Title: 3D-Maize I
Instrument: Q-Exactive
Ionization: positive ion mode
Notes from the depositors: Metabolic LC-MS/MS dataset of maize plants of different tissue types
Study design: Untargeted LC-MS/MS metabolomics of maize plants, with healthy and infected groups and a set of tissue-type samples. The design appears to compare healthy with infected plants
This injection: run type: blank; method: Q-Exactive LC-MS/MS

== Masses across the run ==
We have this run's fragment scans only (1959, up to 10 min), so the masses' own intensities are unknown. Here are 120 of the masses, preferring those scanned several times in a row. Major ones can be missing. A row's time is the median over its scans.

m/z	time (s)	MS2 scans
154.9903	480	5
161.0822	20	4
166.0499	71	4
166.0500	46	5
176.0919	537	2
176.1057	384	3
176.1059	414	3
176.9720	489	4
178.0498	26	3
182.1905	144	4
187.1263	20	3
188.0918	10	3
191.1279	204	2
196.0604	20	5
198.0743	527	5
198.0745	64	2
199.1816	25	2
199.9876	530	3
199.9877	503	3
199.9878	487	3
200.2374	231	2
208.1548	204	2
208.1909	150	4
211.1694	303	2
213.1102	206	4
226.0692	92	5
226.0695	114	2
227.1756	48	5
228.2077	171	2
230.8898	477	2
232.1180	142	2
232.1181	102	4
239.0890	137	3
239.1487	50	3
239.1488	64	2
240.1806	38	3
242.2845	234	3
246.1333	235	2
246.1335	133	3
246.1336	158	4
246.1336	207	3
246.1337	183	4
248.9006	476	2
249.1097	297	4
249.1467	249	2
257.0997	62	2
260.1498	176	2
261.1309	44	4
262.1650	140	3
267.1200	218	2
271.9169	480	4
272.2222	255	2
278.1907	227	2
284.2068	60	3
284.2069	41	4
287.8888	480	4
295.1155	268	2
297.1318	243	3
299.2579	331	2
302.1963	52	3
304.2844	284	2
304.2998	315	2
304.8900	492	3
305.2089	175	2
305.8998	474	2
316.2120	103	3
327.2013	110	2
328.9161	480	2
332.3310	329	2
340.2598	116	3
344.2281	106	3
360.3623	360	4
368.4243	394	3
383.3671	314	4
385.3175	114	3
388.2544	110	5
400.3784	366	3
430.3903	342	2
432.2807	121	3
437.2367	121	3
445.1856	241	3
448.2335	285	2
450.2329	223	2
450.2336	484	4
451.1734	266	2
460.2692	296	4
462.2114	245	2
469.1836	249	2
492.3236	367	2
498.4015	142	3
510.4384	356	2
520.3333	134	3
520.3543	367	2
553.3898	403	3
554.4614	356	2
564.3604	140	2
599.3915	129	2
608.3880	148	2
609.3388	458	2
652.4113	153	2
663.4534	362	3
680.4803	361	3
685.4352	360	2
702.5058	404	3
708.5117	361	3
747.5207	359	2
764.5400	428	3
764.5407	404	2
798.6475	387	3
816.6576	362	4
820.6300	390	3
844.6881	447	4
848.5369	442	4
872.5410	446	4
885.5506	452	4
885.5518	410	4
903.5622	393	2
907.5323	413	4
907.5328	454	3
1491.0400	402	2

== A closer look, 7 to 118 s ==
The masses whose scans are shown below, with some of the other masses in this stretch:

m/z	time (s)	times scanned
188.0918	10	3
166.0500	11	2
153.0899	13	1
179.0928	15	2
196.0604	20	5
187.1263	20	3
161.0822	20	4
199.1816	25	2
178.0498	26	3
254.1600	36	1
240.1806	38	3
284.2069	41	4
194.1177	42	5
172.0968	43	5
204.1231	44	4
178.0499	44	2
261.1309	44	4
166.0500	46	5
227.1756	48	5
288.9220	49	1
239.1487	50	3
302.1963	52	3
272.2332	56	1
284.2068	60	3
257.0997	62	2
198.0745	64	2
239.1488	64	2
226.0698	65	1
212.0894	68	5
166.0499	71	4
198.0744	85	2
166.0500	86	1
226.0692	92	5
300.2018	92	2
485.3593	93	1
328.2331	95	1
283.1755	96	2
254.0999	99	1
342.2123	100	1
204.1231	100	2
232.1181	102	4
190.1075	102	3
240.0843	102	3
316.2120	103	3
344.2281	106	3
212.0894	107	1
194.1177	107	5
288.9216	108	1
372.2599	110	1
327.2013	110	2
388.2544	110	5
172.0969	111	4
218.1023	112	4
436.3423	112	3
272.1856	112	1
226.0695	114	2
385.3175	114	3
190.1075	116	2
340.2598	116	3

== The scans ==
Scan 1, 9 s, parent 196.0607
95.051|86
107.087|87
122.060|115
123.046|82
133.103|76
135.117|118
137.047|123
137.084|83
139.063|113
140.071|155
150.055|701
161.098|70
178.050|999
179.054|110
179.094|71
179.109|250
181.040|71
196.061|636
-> Ion C9H10NO4+, likely [M+H]+ of C9H9NO4; structure open. Estimated probability 0.91.
Fragment ions: 196.061 C9H10NO4+ precursor | 178.050 C9H8NO3+ (H2O lost) | 150.055 C8H8NO2+ (CH2O2 lost) | 140.071 C7H10NO2+ (C2O2 lost) | 123.046 C7H7O2+ (C2H3NO2 lost) | 122.060 C7H8NO+ (C2H2O3 lost) | 95.051 C6H7O+
Candidates for C9H9NO4 [M+H]+, with the chance of each: 2-Hydroxy-7-methoxy-2H-1,4-benzoxazin-3(4H)-one, COc1ccc2c(c1)OC(O)C(=O)N2 (0.37) | other (0.63)

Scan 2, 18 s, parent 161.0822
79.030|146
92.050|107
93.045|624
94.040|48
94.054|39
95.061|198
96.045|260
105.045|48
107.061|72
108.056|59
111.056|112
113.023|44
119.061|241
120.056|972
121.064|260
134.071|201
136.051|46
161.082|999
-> Composition C8H9N4+; not identified further. Estimated probability 1.00.
Fragment ions: 161.082 C8H9N4+ precursor | 134.071 C7H8N3+ (HCN lost) | 120.056 C6H6N3+ (C2H3N lost) | 119.061 C7H7N2+ (CH2N2 lost) | 108.056 C5H6N3+ (C3H3N lost) | 107.061 C6H7N2+ (C2H2N2 lost) | 105.045 C6H5N2+ (C2H4N2 lost) | 95.061 C5H7N2+ (C3H2N2 lost) | 94.040 C4H4N3+ (C4H5N lost) | 93.045 C5H5N2+ (C3H4N2 lost) | 92.050 C6H6N+ (C2H3N3 lost) | 79.030 C4H3N2+ (C4H6N2 lost)

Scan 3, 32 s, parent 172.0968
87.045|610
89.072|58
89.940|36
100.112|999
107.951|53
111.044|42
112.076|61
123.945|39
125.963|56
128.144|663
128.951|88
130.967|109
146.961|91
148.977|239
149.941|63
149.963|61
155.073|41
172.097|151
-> Composition C8H14NO3+; not identified further. Estimated probability 0.93.
Fragment ions: 172.097 C8H14NO3+ precursor | 112.076 C6H10NO+ (C2H4O2 lost) | 111.044 C6H7O2+ (C2H7NO lost) | 100.112 C6H14N+ (C2O3 lost) | 87.045 C4H7O2+ (C4H7NO lost)

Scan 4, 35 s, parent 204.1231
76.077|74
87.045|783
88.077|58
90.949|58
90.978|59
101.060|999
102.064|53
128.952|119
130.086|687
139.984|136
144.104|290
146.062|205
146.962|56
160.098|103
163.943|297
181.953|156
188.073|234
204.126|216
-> Composition C9H18NO4+; not identified further. Estimated probability 0.99.
Fragment ions: 204.126 C9H18NO4+ precursor | 160.098 C7H14NO3+ (C2H4O lost) | 144.104 C7H14NO2+ (C2H4O2 lost) | 130.086 C6H12NO2+ (C3H6O2 lost) | 101.060 C5H9O2+ | 88.077 C4H10NO+ | 87.045 C4H7O2+ | 76.077 C3H10NO+

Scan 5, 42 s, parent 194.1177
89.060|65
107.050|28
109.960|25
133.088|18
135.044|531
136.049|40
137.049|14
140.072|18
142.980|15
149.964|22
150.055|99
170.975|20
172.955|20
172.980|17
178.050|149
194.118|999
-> Composition C11H16NO2+; not identified further. Estimated probability 0.98.
Fragment ions: 194.118 C11H16NO2+ precursor | 150.055 C8H8NO2+ (C3H8 lost) | 135.044 C8H7O2+ (C3H9N lost) | 107.050 C7H7O+ (C4H9NO lost)

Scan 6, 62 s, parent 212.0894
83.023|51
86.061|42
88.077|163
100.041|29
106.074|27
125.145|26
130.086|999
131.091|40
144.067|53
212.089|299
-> Ion C8H15NNaO4+, likely [M+Na]+ of C8H15NO4; structure open. Estimated probability 0.95.
Fragment ions: 212.089 C8H15NNaO4+ precursor | 144.067 C6H10NO3+ (C2H5NaO lost) | 130.086 C6H12NO2+ (C2H3NaO2 lost) | 88.077 C4H10NO+ | 86.061 C4H8NO+
Candidates for C8H15NO4 [M+Na]+, with the chance of each: CC(=O)OCCN(CCO)C(C)=O (in silico) (0.20) | 2-(2-acetyloxyethylamino)ethyl acetate, CC(=O)OCCNCCOC(C)=O (0.04) | other (0.76)

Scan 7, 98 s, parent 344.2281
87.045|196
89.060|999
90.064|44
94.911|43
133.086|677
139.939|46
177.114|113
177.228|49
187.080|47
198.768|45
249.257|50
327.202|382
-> Best structure, with high confidence: heptaethylene glycol, OCCOCCOCCOCCOCCOCCOCCO (C14H30O8, [M+NH4]+). Estimated probability 0.94.
Fragment ions: 327.202 C14H31O8+ (NH3 lost) | 177.114 C8H17O4+ (piece *CCOCCOCCOCCO) | 133.086 C6H13O3+ (piece *CCOCCOCCO) | 89.060 C4H9O2+ (piece *CCOCCO) | 87.045 C4H7O2+
Candidates for C14H30O8 [M+NH4]+, with the chance of each: heptaethylene glycol, OCCOCCOCCOCCOCCOCCOCCO (0.94) | other (0.06)

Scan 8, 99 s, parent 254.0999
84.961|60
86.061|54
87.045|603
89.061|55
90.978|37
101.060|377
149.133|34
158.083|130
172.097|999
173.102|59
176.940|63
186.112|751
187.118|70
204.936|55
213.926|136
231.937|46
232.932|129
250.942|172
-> Ion C10H17NNaO5+, likely [M+Na]+ of C10H17NO5; structure open. Another ion of the same compound would help confirm this. Estimated probability 0.91.
Fragment ions: 172.097 C8H14NO3+ (C2H3NaO2 lost) | 101.060 C5H9O2+ | 89.061 C4H9O2+ | 87.045 C4H7O2+ | 86.061 C4H8NO+

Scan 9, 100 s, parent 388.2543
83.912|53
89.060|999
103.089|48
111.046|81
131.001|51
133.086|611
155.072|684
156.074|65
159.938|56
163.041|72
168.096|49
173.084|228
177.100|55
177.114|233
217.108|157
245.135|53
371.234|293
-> Composition C16H38NO9+; not identified further. Estimated probability 0.99.
Fragment ions: 177.114 C8H17O4+ | 155.072 C8H11O3+ | 133.086 C6H13O3+ | 111.046 C6H7O2+ | 89.060 C4H9O2+

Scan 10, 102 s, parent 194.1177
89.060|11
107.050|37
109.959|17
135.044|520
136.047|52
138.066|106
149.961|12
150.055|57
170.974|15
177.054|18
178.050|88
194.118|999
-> Composition C11H16NO2+; not identified further. Estimated probability 0.99.
Fragment ions: 194.118 C11H16NO2+ precursor | 150.055 C8H8NO2+ (C3H8 lost) | 135.044 C8H7O2+ (C3H9N lost) | 107.050 C7H7O+ (C4H9NO lost)
Candidates for C11H16NO2 [M]+, with the chance of each: (4-carboxyphenyl)methyl-trimethylazanium, C[N+](C)(C)Cc1ccc(C(=O)O)cc1 (0.15) | C[N+](C)(C)CC(=O)c1ccc(O)cc1 (in silico) (0.07) | other (0.78)

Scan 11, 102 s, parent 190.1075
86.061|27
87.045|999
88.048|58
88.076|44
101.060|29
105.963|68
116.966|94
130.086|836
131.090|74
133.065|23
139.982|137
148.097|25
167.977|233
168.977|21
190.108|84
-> Composition C8H16NO4+; not identified further. Estimated probability 1.00.
Fragment ions: 190.108 C8H16NO4+ precursor | 130.086 C6H12NO2+ (C2H4O2 lost) | 88.076 C4H10NO+ | 87.045 C4H7O2+

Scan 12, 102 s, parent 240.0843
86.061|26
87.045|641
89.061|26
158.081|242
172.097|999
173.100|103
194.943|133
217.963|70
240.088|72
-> Ion C9H15NNaO5+, likely [M+Na]+ of C9H15NO5; structure open. Another ion of the same compound would help confirm this. Estimated probability 0.92.
Fragment ions: 240.088 C9H15NNaO5+ precursor | 172.097 C8H14NO3+ (CHNaO2 lost) | 158.081 C7H12NO3+ (C2H3NaO2 lost) | 87.045 C4H7O2+

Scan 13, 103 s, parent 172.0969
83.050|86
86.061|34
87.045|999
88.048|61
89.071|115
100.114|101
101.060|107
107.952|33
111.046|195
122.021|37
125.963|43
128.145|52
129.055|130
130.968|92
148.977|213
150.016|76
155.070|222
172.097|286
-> Composition C8H14NO3+; not identified further. Estimated probability 0.99.
Fragment ions: 172.097 C8H14NO3+ precursor | 155.070 C8H11O3+ (NH3 lost) | 129.055 C6H9O3+ (C2H5N lost) | 111.046 C6H7O2+ (C2H7NO lost) | 101.060 C5H9O2+ (C3H5NO lost) | 100.114 C6H14N+ (C2O3 lost) | 87.045 C4H7O2+ (C4H7NO lost) | 83.050 C5H7O+ (C3H7NO2 lost)

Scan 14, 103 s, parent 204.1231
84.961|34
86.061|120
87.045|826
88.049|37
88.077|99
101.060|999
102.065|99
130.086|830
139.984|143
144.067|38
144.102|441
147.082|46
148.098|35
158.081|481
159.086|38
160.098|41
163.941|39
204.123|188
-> Composition C9H18NO4+; not identified further. Estimated probability 0.99. Class: Carboxylic acids and derivatives.
Fragment ions: 204.123 C9H18NO4+ precursor | 160.098 C7H14NO3+ (C2H4O lost) | 158.081 C7H12NO3+ (C2H6O lost) | 144.102 C7H14NO2+ (C2H4O2 lost) | 130.086 C6H12NO2+ (C3H6O2 lost) | 101.060 C5H9O2+ | 88.077 C4H10NO+ | 87.045 C4H7O2+ | 86.061 C4H8NO+

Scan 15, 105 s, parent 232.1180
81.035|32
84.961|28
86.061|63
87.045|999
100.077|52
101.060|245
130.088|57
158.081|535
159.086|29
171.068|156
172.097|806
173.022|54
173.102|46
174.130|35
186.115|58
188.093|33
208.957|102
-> Ion C10H18NO5+, likely [M+H]+ of C10H17NO5; structure open. Estimated probability 0.89. Class: Carboxylic acids and derivatives.
Fragment ions: 186.115 C9H16NO3+ (CH2O2 lost) | 172.097 C8H14NO3+ (C2H4O2 lost) | 158.081 C7H12NO3+ (C3H6O2 lost) | 130.088 C6H12NO2+ | 101.060 C5H9O2+ | 100.077 C5H10NO+ | 87.045 C4H7O2+ | 86.061 C4H8NO+
Candidates for C10H17NO5 [M+H]+, with the chance of each: 2-[acetyl(2-acetyloxyethyl)amino]ethyl acetate, CC(=O)OCCN(CCOC(C)=O)C(C)=O (0.05) | 5-(3-carboxypropylamino)-3-methyl-5-oxopentanoic acid, CC(CC(=O)O)CC(=O)NCCCC(=O)O (0.04) | CC(C)C(NC(=O)CCCC(=O)O)C(=O)O (0.03) | other (0.88)

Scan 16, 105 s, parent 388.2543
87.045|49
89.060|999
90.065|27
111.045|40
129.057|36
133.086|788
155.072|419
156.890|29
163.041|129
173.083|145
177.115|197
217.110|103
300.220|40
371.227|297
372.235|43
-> Composition C16H38NO9+; not identified further. Estimated probability 0.99.
Fragment ions: 371.227 C16H35O9+ (NH3 lost) | 163.041 C9H7O3+ | 133.086 C6H13O3+ | 89.060 C4H9O2+ | 87.045 C4H7O2+

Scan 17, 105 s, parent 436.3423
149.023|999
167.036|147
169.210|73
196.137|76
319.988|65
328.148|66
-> Composition C26H46NO4+; not identified further. Estimated probability 0.93.
Fragment ions: 167.036 C8H7O4+ | 149.023 C8H5O3+
Candidates for C26H42O4 [M+NH4]+, with the chance of each: Dinonyl phthalate, CCCCCCCCCOC(=O)c1ccccc1C(=O)OCCCCCCCCC (0.20) | 2-octadecoxycarbonylbenzoic acid, CCCCCCCCCCCCCCCCCCOC(=O)c1ccccc1C(=O)O (0.09) | Octyl decyl phthalate, CCCCCCCCCCOC(=O)c1ccccc1C(=O)OCCCCCCCC (0.08) | 2-(16-methylheptadecan-7-yloxycarbonyl)benzoic acid, CCCCCCC(CCCCCCCCC(C)C)OC(=O)c1ccccc1C(=O)O (0.05) | 2-(11-methylheptadecoxycarbonyl)benzoic acid, CCCCCCC(C)CCCCCCCCCCOC(=O)c1ccccc1C(=O)O (0.03) | other (0.55)

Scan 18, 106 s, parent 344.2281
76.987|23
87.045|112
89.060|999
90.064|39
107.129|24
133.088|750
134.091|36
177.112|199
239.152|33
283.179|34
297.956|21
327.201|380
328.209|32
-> Best structure, with high confidence: heptaethylene glycol, OCCOCCOCCOCCOCCOCCOCCO (C14H30O8, [M+NH4]+). Estimated probability 0.96.
Fragment ions: 327.201 C14H31O8+ (NH3 lost) | 177.112 C8H17O4+ (piece *CCOCCOCCOCCO) | 133.088 C6H13O3+ (piece *CCOCCOCCO) | 89.060 C4H9O2+ (piece *CCOCCO) | 87.045 C4H7O2+
Candidates for C14H30O8 [M+NH4]+, with the chance of each: heptaethylene glycol, OCCOCCOCCOCCOCCOCCOCCO (0.96) | other (0.04)

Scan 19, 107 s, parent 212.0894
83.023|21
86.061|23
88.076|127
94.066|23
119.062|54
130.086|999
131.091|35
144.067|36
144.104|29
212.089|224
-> Ion C8H15NNaO4+, likely [M+Na]+ of C8H15NO4; structure open. Estimated probability 0.94.
Fragment ions: 212.089 C8H15NNaO4+ precursor | 130.086 C6H12NO2+ (C2H3NaO2 lost) | 88.076 C4H10NO+
Candidates for C8H15NO4 [M+Na]+, with the chance of each: CC(=O)OCCN(CCO)C(C)=O (in silico) (0.20) | 2-(2-acetyloxyethylamino)ethyl acetate, CC(=O)OCCNCCOC(C)=O (0.04) | other (0.76)

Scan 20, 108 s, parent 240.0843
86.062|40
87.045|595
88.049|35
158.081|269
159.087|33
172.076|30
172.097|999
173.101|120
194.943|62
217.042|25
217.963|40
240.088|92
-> Ion C9H15NNaO5+, likely [M+Na]+ of C9H15NO5; structure open. Another ion of the same compound would help confirm this. Estimated probability 0.92.
Fragment ions: 240.088 C9H15NNaO5+ precursor | 172.097 C8H14NO3+ (CHNaO2 lost) | 158.081 C7H12NO3+ (C2H3NaO2 lost) | 87.045 C4H7O2+

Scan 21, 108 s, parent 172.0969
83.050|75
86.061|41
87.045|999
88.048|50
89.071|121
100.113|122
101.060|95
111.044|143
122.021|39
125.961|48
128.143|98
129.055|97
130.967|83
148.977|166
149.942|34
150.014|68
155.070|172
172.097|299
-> Composition C8H14NO3+; not identified further. Estimated probability 0.99.
Fragment ions: 172.097 C8H14NO3+ precursor | 155.070 C8H11O3+ (NH3 lost) | 129.055 C6H9O3+ (C2H5N lost) | 111.044 C6H7O2+ (C2H7NO lost) | 101.060 C5H9O2+ (C3H5NO lost) | 100.113 C6H14N+ (C2O3 lost) | 87.045 C4H7O2+ (C4H7NO lost) | 86.061 C4H8NO+ (C4H6O2 lost) | 83.050 C5H7O+ (C3H7NO2 lost)

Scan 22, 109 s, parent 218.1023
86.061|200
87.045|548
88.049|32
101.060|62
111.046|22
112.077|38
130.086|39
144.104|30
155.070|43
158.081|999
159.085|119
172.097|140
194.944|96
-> Ion C9H16NO5+, likely [M+H]+ of C9H15NO5; structure open. Estimated probability 0.98.
Fragment ions: 172.097 C8H14NO3+ (CH2O2 lost) | 158.081 C7H12NO3+ (C2H4O2 lost) | 155.070 C8H11O3+ (CH5NO2 lost) | 101.060 C5H9O2+ | 87.045 C4H7O2+ | 86.061 C4H8NO+
Candidates for C9H15NO5 [M+H]+, with the chance of each: 2-[2-acetyloxyethyl(formyl)amino]ethyl acetate, CC(=O)OCCN(C=O)CCOC(C)=O (0.11) | other (0.89)

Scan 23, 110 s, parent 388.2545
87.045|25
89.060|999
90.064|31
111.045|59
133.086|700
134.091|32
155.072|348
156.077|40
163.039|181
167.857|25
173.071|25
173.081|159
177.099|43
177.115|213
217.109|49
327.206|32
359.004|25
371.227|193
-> Composition C16H38NO9+; not identified further. Estimated probability 0.99. Class: Organooxygen compounds.
Fragment ions: 371.227 C16H35O9+ (NH3 lost) | 173.081 C8H13O4+ | 163.039 C9H7O3+ | 155.072 C8H11O3+ | 133.086 C6H13O3+ | 111.045 C6H7O2+ | 89.060 C4H9O2+

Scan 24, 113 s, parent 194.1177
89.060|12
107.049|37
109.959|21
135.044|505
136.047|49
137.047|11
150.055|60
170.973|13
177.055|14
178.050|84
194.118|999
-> Composition C11H16NO2+; not identified further. Estimated probability 0.99.
Fragment ions: 194.118 C11H16NO2+ precursor | 150.055 C8H8NO2+ (C3H8 lost) | 135.044 C8H7O2+ (C3H9N lost) | 107.049 C7H7O+ (C4H9NO lost)
Candidates for C11H16NO2 [M]+, with the chance of each: (4-carboxyphenyl)methyl-trimethylazanium, C[N+](C)(C)Cc1ccc(C(=O)O)cc1 (0.15) | C[N+](C)(C)CC(=O)c1ccc(O)cc1 (in silico) (0.07) | other (0.78)

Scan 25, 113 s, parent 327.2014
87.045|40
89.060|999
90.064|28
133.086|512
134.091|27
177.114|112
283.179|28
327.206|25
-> This mass peaks at the same time as that of scan 7, and together they fit one molecule, C14H30O8, as [M+NH4]+ there and [M+H]+ here. Best structure, with high confidence: heptaethylene glycol, OCCOCCOCCOCCOCCOCCOCCO (C14H30O8, [M+H]+). Estimated probability 0.99.
Fragment ions: 327.206 C14H31O8+ precursor | 177.114 C8H17O4+ (piece *CCOCCOCCOCCO) | 133.086 C6H13O3+ (piece *CCOCCOCCO) | 89.060 C4H9O2+ (piece *CCOCCO) | 87.045 C4H7O2+
Candidates for C14H30O8 [M+H]+, with the chance of each: heptaethylene glycol, OCCOCCOCCOCCOCCOCCOCCO (0.99) | other (0.01)

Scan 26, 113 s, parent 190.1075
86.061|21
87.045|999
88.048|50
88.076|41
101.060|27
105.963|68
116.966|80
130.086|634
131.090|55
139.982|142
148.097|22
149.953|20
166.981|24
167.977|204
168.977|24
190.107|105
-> Composition C8H16NO4+; not identified further. Estimated probability 1.00.
Fragment ions: 190.107 C8H16NO4+ precursor | 130.086 C6H12NO2+ (C2H4O2 lost) | 88.076 C4H10NO+ | 87.045 C4H7O2+

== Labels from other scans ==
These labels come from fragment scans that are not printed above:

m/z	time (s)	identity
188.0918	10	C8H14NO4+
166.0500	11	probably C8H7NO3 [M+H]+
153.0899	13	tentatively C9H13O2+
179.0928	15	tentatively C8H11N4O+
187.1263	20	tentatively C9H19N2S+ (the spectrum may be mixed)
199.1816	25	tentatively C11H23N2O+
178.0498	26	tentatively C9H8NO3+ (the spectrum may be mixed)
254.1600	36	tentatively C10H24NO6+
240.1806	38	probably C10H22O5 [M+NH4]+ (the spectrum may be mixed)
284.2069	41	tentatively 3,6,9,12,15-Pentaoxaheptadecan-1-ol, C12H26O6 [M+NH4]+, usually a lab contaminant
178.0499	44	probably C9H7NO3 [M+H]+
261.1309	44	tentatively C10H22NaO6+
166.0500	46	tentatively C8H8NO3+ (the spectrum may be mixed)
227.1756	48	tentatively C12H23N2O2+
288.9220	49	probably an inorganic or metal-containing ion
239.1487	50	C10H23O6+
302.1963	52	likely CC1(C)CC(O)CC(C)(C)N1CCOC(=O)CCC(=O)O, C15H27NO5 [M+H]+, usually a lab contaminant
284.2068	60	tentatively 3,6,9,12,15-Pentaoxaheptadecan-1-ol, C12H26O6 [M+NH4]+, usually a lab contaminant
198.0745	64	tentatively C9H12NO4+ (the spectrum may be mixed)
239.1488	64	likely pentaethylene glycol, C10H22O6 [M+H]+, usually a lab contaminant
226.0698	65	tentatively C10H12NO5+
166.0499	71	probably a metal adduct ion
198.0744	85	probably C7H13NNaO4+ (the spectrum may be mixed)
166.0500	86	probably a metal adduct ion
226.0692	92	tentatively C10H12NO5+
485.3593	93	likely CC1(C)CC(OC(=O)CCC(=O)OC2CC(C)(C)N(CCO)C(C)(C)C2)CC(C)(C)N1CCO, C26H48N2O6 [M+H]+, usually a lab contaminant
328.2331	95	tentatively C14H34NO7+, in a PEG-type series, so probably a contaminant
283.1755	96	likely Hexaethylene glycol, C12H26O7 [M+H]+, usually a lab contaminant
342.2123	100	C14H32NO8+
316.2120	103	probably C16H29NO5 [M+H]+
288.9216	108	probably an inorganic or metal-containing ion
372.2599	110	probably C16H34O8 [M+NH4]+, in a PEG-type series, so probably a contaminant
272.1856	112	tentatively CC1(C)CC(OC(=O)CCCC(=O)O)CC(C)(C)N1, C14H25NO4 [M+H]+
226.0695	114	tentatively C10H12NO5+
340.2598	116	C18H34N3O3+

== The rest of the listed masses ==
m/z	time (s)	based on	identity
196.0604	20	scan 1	probably C9H9NO4 [M+H]+
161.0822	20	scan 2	C8H9N4+
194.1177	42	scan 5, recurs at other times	C11H16NO2+ (perhaps background, or a peak's tail)
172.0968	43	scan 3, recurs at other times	C8H14NO3+ (perhaps background, or a peak's tail)
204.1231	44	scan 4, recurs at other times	C9H18NO4+ (perhaps background, or a peak's tail)
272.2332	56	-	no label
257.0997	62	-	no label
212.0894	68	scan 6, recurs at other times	probably C8H15NO4 [M+Na]+ (perhaps background, or a peak's tail)
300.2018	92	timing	probably [M+NH4]+ of the molecule that gives 283.1755 (likely Hexaethylene glycol), usually a lab contaminant
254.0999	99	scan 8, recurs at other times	probably C10H17NO5 [M+Na]+ (perhaps background, or a peak's tail)
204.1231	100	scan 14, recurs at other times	C9H18NO4+ (perhaps background, or a peak's tail)
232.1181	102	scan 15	probably C10H17NO5 [M+H]+
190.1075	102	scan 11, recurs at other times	C8H16NO4+ (perhaps background, or a peak's tail)
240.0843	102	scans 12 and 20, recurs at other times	probably C9H15NO5 [M+Na]+ (perhaps background, or a peak's tail)
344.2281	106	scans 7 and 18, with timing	probably [M+NH4]+ of the molecule that gives 327.2013 (heptaethylene glycol), usually a lab contaminant
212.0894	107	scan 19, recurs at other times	probably C8H15NO4 [M+Na]+ (perhaps background, or a peak's tail)
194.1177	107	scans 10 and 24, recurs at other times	C11H16NO2+ (perhaps background, or a peak's tail)
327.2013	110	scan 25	heptaethylene glycol, C14H30O8 [M+H]+, usually a lab contaminant
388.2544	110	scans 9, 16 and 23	C16H38NO9+
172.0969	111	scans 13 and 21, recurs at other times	C8H14NO3+ (perhaps background, or a peak's tail)
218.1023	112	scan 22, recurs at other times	probably C9H15NO5 [M+H]+ (perhaps background, or a peak's tail)
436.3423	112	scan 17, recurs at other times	C26H46NO4+ (perhaps background, or a peak's tail)
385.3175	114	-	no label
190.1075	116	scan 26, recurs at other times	C8H16NO4+ (perhaps background, or a peak's tail)

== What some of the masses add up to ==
- At 96 s, 2 masses probably come from one molecule, likely Hexaethylene glycol (C12H26O7), usually a lab contaminant: 283.1755 [M+H]+ and 300.2018 [M+NH4]+.
- At 110 s, 2 masses probably come from one molecule, heptaethylene glycol (C14H30O8), usually a lab contaminant: 327.2013 [M+H]+ and 344.2281 [M+NH4]+.